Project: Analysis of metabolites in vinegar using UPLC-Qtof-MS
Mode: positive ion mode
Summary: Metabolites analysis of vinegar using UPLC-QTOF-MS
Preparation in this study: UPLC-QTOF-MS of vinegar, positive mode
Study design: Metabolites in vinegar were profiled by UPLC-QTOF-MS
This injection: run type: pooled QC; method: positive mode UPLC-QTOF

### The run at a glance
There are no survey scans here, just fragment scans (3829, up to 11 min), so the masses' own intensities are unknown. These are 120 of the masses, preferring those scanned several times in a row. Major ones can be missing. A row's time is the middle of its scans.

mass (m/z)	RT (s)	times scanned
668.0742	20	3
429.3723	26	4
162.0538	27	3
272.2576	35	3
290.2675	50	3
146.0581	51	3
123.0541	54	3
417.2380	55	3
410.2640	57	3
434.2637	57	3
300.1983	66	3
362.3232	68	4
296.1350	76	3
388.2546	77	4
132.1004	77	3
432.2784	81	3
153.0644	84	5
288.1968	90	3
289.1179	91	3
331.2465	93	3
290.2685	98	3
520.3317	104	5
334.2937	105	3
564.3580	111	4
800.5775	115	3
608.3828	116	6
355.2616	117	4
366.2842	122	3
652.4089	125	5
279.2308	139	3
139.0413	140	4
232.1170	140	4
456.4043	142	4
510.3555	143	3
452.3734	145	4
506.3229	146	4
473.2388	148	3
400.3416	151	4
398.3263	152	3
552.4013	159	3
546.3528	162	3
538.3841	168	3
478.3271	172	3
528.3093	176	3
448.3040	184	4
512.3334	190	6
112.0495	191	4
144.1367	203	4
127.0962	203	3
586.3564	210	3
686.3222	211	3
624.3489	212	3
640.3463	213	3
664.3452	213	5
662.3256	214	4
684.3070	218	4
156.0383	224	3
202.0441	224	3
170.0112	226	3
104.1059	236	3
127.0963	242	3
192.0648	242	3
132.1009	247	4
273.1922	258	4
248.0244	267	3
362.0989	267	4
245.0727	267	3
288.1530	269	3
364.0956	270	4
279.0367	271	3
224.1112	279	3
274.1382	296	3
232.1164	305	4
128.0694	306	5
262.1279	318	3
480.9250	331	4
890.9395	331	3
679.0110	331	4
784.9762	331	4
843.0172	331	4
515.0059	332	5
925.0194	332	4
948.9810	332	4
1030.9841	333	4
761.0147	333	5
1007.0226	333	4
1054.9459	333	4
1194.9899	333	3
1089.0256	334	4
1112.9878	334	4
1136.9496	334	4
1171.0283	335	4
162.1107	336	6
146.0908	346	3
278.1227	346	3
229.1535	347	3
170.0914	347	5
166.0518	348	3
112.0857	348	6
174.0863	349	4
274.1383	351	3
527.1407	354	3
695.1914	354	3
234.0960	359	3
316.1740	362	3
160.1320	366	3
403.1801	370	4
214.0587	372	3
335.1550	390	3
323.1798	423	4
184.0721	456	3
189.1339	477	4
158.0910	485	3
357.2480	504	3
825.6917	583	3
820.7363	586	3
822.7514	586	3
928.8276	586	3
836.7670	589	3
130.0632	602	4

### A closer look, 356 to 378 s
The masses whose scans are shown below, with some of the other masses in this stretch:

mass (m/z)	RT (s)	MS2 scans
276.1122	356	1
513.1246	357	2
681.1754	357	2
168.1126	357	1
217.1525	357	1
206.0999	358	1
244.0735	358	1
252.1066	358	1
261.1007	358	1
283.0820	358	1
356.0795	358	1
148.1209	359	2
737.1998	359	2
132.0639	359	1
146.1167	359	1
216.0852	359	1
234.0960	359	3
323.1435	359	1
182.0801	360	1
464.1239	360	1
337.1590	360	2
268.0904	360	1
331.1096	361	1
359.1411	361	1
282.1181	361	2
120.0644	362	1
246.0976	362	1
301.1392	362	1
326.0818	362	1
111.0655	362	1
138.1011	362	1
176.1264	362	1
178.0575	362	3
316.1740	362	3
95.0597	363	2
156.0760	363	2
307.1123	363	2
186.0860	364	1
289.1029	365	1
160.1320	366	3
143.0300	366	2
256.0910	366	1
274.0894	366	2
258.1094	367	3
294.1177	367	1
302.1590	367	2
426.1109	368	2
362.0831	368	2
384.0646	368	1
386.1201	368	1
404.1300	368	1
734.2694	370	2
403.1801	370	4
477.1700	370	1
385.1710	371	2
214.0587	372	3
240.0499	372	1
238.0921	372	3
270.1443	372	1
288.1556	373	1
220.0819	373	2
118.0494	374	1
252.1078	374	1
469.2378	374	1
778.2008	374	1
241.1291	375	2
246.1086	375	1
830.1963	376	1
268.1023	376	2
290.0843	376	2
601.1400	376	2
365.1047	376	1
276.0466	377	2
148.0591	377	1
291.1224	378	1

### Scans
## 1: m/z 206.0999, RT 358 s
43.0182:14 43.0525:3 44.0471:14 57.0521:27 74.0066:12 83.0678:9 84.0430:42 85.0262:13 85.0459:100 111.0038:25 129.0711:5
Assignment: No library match. Formula: undetermined. Precursor loses C6H10O5 to 44.0471.

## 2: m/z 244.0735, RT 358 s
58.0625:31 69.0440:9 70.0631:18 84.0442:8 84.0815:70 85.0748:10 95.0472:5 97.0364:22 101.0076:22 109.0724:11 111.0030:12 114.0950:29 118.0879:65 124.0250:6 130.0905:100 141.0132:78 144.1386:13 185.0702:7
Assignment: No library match. Formula: undetermined. Fragments with one fitting formula: 85.0748 C4H9N2+, 84.0815 C5H10N+, 70.0631 C4H8N+, 69.0440 C3H5N2+. Possible markers: 84.0815 (lysine or pipecolate immonium), 70.0631 (proline immonium).

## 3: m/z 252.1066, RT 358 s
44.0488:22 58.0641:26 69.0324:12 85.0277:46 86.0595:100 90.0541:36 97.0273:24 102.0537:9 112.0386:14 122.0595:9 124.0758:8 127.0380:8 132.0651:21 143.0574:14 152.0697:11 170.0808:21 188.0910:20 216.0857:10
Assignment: Likely formula C9H17NO7 ([M+H]+, ion C9H18NO7+). Estimated probability 0.96.
Candidates for C9H17NO7 [M+H]+, with the chance of each:
CC(NC(C=O)C(O)C(O)C(O)CO)C(=O)O 0.10
N-(1-deoxy-fructopyranos-1-yl)-alanine betaine, CC(NCC1(O)OCC(O)C(O)C1O)C(=O)O 0.06
N-(1-Deoxy-1-fructosyl)alanine, CC(NCC1(O)OC(CO)C(O)C1O)C(=O)O 0.05
none of these 0.79

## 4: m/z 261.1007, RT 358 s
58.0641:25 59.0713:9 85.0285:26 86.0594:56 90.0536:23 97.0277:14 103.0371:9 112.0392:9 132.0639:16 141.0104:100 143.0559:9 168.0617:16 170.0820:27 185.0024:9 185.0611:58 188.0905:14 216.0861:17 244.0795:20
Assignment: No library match. Formula: undetermined. Fragments with one fitting formula: 132.0639 C5H10NO3+, 90.0536 C3H8NO2+, 86.0594 C4H8NO+, 85.0285 C4H5O2+, 58.0641 C3H8N+.

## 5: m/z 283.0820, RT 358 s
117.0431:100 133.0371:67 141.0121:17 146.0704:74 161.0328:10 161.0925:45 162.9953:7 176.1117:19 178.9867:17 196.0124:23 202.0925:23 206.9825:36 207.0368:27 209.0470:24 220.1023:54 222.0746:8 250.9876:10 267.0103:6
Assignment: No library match. Tentative formulas, best first: C12H16N2O4P+, score 0.17.

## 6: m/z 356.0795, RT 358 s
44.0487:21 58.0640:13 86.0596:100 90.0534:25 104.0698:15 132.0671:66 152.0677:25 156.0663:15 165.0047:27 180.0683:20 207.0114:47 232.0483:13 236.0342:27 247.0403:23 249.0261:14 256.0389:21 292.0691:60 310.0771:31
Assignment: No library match. Formula: undetermined. Precursor loses CH2O2 to 310.0771. Fragments with one fitting formula: 104.0698 C4H10NO2+, 90.0534 C3H8NO2+, 86.0596 C4H8NO+, 58.0640 C3H8N+, 44.0487 C2H6N+.

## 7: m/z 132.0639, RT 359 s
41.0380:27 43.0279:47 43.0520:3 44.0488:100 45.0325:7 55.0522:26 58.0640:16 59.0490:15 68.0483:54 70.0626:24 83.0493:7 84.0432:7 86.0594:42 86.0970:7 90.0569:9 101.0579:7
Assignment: Tentatively N-acetylalanine, CC(=O)NC(C)C(=O)O (C5H9NO3, [M+H]+). Estimated probability 0.57. Likely class: Carboxylic acids and derivatives.
Candidates for C5H9NO3 [M+H]+, with the chance of each:
N-acetylalanine, CC(=O)NC(C)C(=O)O 0.57
none of these 0.43

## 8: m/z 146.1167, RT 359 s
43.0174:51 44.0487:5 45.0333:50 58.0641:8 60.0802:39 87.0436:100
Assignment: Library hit: Deoxycarnitine; C7H16NO2; [M]+; C[N+](C)(C)CCCC(=O)O. Compound class: Fatty Acyls.

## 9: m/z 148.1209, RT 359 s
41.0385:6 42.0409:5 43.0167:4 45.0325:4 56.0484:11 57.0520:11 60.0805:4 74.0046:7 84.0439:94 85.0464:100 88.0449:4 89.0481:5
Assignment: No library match. Formula: undetermined.

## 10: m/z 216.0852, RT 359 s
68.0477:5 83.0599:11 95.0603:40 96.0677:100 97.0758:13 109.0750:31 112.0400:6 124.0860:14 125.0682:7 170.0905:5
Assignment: Tentative composition C9H14NO5+. Another ion of the same compound would help confirm this. Some main peaks are unassigned, so the spectrum may be mixed.

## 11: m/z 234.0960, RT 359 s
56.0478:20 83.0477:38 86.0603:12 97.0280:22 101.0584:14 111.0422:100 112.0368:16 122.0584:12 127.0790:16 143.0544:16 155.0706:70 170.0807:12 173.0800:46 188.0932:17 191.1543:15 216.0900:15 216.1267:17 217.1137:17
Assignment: Tentative composition C9H16NO6+. Estimated probability 0.88.

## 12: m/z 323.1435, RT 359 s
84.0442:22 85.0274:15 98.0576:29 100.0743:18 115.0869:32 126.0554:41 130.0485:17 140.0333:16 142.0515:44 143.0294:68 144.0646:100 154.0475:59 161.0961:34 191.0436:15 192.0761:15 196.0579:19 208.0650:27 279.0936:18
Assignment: The ion is C15H24NaO6+. Another ion of the same compound would help confirm this. Some main peaks are unassigned, so the spectrum may be mixed.

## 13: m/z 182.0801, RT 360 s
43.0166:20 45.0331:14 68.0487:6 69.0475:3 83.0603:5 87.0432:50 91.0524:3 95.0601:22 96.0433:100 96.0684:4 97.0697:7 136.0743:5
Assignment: Likely formula C9H12NO3 ([M]+, ion C9H12NO3+). Estimated probability 0.81.
Candidates for C9H12NO3 [M]+, with the chance of each:
O=C(O)CCC[n+]1cccc(O)c1 (in silico) 0.20
none of these 0.80

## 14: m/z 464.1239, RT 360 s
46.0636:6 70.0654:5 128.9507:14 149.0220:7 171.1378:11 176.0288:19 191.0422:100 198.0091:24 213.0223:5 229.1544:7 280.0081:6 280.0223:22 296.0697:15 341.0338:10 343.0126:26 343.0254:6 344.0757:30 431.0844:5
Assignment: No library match. Formula: undetermined. Fragments with one fitting formula: 70.0654 C4H8N+, 46.0636 C2H8N+.

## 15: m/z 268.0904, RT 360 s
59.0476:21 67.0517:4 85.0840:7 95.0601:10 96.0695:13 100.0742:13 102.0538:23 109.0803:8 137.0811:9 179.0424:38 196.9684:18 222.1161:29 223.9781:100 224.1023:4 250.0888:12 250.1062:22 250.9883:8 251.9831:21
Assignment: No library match. Formula: undetermined. Fragments with one fitting formula: 102.0538 C4H8NO2+, 59.0476 C3H7O+.

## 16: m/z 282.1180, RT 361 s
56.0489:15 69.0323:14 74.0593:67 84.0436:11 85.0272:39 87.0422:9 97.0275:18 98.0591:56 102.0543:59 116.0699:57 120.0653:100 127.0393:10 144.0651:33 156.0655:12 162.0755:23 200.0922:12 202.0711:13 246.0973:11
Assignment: Likely formula C10H19NO8 ([M+H]+, ion C10H20NO8+). Estimated probability 0.99.
Candidates for C10H19NO8 [M+H]+, with the chance of each:
CC(O)C(NC1OC(CO)C(O)C(O)C1O)C(=O)O 0.17
O-(alpha-mannosyl)-threonine, CC(OC1OC(CO)C(O)C(O)C1O)C(N)C(=O)O 0.10
CC(O)C(NC1(CO)OC(CO)C(O)C1O)C(=O)O 0.05
none of these 0.68

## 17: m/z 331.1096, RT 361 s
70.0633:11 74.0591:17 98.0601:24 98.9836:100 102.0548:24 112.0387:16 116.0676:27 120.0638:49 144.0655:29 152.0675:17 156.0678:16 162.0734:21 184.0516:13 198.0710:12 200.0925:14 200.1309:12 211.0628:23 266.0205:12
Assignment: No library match. Formula: undetermined. Fragments with one fitting formula: 120.0638 C4H10NO3+, 102.0548 C4H8NO2+, 74.0591 C3H8NO+, 70.0633 C4H8N+.

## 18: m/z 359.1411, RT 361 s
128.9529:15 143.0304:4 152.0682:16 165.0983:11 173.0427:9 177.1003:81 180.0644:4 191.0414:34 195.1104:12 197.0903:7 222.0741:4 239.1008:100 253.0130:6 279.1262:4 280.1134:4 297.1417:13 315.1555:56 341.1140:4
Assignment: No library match. Tentative formulas, best first: C15H23N2O8+, score 0.33.

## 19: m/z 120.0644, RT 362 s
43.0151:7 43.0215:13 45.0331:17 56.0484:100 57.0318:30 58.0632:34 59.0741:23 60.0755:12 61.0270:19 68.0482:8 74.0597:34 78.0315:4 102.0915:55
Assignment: Tentatively threonine, CC(O)C(N)C(=O)O (C4H9NO3, [M+H]+). Estimated probability 0.58. Likely class: Carboxylic acids and derivatives.
Candidates for C4H9NO3 [M+H]+, with the chance of each:
threonine, CC(O)C(N)C(=O)O 0.58
N-(1,1-dihydroxypropan-2-yl)formamide, CC(NC=O)C(O)O 0.04
N-(1,2-dihydroxypropyl)formamide, CC(O)C(O)NC=O 0.03
none of these 0.35

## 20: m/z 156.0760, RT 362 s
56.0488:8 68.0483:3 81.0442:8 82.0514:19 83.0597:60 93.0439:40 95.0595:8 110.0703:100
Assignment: histidine, C6H9N3O2, [M+H]+, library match (level 2). SMILES NC(Cc1c[nH]cn1)C(=O)O. Class: Carboxylic acids and derivatives.

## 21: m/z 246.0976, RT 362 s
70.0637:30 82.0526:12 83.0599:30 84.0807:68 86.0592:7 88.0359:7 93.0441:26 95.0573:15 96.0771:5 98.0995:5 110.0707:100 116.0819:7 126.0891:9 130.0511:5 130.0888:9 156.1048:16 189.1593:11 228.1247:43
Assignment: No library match. Formula: undetermined. Fragments with one fitting formula: 86.0592 C4H8NO+, 84.0807 C5H10N+, 70.0637 C4H8N+. Possible markers: 84.0807 (lysine or pipecolate immonium), 70.0637 (proline immonium).

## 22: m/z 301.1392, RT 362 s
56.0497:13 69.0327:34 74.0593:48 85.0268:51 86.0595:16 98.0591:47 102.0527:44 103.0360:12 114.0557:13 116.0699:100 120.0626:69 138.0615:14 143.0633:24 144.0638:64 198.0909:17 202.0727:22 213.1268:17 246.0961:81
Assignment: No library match. Formula: undetermined. Precursor loses C8H13NO5 to 98.0591. Fragments with one fitting formula: 116.0699 C5H10NO2+, 102.0527 C4H8NO2+, 86.0595 C4H8NO+, 74.0593 C3H8NO+, 56.0497 C3H6N+.

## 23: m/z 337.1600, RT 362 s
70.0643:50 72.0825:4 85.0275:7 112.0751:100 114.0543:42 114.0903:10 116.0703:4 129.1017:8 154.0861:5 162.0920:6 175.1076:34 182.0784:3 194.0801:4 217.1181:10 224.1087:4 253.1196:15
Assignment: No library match. Tentative formulas, best first: C13H25N2O8+, score 0.13. Precursor loses C6H10O5 to 175.1076. Fragments with one fitting formula: 70.0643 C4H8N+. Possible markers: 70.0643 (proline immonium).

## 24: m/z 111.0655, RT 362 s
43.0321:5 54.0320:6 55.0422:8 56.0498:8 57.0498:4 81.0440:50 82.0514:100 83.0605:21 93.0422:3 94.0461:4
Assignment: Formula only (level 4): C4H6N4, [M+H]+.

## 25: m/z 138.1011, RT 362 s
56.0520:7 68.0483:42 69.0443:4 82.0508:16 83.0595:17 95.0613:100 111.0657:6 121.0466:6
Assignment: Tentatively N-ethenyl-2-(1H-imidazol-5-yl)ethanamine, C=CNCCc1cnc[nH]1 (C7H11N3, [M+H]+). Estimated probability 0.58.
Candidates for C7H11N3 [M+H]+, with the chance of each:
N-ethenyl-2-(1H-imidazol-5-yl)ethanamine, C=CNCCc1cnc[nH]1 0.58
none of these 0.42

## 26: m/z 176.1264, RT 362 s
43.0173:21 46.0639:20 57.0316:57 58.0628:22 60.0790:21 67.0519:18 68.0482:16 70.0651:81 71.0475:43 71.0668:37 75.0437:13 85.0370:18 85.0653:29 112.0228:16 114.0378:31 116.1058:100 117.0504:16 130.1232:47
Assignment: Tentative composition C8H18NO3+. Estimated probability 0.89.
Candidates, with the chance of each:
Desosamine, CC(O)CC(C(O)C=O)N(C)C as [M+H]+ 0.10
(4-carboxy-3-hydroxybutyl)-trimethylazanium, C[N+](C)(C)CCC(O)CC(=O)O as [M]+ 0.07
beta-Desosamine, CC1CC(N(C)C)C(O)C(O)O1 as [M+H]+ 0.06
none of these 0.77

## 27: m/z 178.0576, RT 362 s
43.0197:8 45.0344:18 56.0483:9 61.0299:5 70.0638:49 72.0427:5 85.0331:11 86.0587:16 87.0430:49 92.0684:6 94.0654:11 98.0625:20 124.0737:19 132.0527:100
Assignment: Appears at about the same time as scan 20, and the two masses fit one molecule, C6H9N3O2, as [M+H]+ there and [M+Na]+ here. [M+Na]+ of C6H9N3O2, probably histidine, NC(Cc1c[nH]cn1)C(=O)O. Estimated probability 0.87. Likely class: Carboxylic acids and derivatives. Another ion of the same compound would help confirm this.

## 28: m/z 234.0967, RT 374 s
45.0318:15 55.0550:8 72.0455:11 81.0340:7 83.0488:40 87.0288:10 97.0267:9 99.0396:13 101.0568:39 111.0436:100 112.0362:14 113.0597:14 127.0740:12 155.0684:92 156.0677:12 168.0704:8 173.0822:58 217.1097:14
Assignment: Tentative composition C9H16NO6+. Estimated probability 0.88.

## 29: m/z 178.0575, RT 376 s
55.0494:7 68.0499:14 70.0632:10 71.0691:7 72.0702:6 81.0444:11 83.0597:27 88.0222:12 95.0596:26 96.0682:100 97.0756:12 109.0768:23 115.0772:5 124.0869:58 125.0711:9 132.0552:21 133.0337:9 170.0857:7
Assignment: This mass peaks at the same time as that of scan 20, and the two masses fit one molecule, C6H9N3O2, as [M+H]+ there and [M+Na]+ here. From this scan alone: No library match. Formula: undetermined. Fragments with one fitting formula: 109.0768 C6H9N2+, 70.0632 C4H8N+, 68.0499 C4H6N+.

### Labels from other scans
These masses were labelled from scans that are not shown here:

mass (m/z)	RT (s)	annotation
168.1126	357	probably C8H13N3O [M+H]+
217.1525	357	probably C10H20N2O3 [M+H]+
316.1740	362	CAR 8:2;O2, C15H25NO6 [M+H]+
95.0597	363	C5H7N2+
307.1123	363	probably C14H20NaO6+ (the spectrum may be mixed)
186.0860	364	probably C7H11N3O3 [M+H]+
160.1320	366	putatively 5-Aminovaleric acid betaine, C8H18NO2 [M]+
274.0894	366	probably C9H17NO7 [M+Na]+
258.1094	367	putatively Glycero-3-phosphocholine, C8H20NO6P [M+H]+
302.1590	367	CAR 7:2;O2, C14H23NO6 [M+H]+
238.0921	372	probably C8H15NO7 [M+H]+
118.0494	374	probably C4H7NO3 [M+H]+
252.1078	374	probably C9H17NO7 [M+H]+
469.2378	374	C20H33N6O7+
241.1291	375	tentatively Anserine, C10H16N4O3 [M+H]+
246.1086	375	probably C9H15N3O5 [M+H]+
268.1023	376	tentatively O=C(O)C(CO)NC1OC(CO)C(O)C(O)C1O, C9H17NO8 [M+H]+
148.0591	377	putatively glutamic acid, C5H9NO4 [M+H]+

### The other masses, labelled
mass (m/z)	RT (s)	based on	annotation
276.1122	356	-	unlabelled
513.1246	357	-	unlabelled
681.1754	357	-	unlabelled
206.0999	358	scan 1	unlabelled
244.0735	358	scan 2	unlabelled
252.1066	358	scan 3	probably C9H17NO7 [M+H]+
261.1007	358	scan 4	unlabelled
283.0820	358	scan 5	unlabelled
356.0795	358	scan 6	unlabelled
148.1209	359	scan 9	unlabelled
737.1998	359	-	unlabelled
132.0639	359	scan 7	tentatively N-acetylalanine, C5H9NO3 [M+H]+
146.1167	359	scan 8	putatively Deoxycarnitine, C7H16NO2 [M]+
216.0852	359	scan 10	tentatively C9H14NO5+ (the spectrum may be mixed)
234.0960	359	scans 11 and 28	tentatively C9H16NO6+
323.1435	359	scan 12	probably C15H24NaO6+ (the spectrum may be mixed)
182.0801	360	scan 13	probably C9H12NO3 [M]+
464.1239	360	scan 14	unlabelled
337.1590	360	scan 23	unlabelled
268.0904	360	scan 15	unlabelled
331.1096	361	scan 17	unlabelled
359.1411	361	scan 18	unlabelled
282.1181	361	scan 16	probably C10H19NO8 [M+H]+
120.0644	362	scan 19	tentatively threonine, C4H9NO3 [M+H]+
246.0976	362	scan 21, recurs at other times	unlabelled (perhaps background, or a peak's tail)
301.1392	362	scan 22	unlabelled
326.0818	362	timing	probably [M+2Na-H]+ of the molecule that gives 282.1181 (C10H19NO8)
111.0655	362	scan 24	probably C4H6N4 [M+H]+
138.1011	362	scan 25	tentatively N-ethenyl-2-(1H-imidazol-5-yl)ethanamine, C7H11N3 [M+H]+
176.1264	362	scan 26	tentatively C8H18NO3+
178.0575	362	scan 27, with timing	probably [M+Na]+ of the molecule that gives 156.0760 (putatively histidine)
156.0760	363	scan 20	putatively histidine, C6H9N3O2 [M+H]+
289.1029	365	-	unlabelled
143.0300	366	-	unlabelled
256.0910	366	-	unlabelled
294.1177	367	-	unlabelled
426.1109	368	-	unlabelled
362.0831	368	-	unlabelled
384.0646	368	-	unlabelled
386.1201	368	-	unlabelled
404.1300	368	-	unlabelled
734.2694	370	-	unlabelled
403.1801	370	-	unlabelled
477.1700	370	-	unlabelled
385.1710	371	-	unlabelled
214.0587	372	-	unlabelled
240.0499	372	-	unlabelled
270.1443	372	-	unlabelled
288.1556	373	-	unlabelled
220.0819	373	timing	probably [M+H-H2O]+ of the molecule that gives 238.0921 (C8H15NO7)
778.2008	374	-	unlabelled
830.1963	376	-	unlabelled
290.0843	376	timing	probably [M+Na]+ of the molecule that gives 268.1023 (tentatively O=C(O)C(CO)NC1OC(CO)C(O)C(O)C1O)
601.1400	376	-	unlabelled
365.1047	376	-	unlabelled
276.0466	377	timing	probably [M+K]+ of the molecule that gives 238.0921 (C8H15NO7)
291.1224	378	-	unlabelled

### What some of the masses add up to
- At 361 s, 2 masses probably come from one molecule, C10H19NO8: 282.1181 [M+H]+ and 326.0818 [M+2Na-H]+.
- At 363 s, 2 masses probably come from one molecule, putatively histidine (C6H9N3O2): 156.0760 [M+H]+ and 178.0575 [M+Na]+.
- At 372 s, 3 masses probably come from one molecule, C8H15NO7: 238.0921 [M+H]+, 276.0466 [M+K]+ and 220.0819 [M+H-H2O]+.
- At 376 s, 2 masses probably come from one molecule, tentatively O=C(O)C(CO)NC1OC(CO)C(O)C(O)C1O (C9H17NO8): 268.1023 [M+H]+ and 290.0843 [M+Na]+.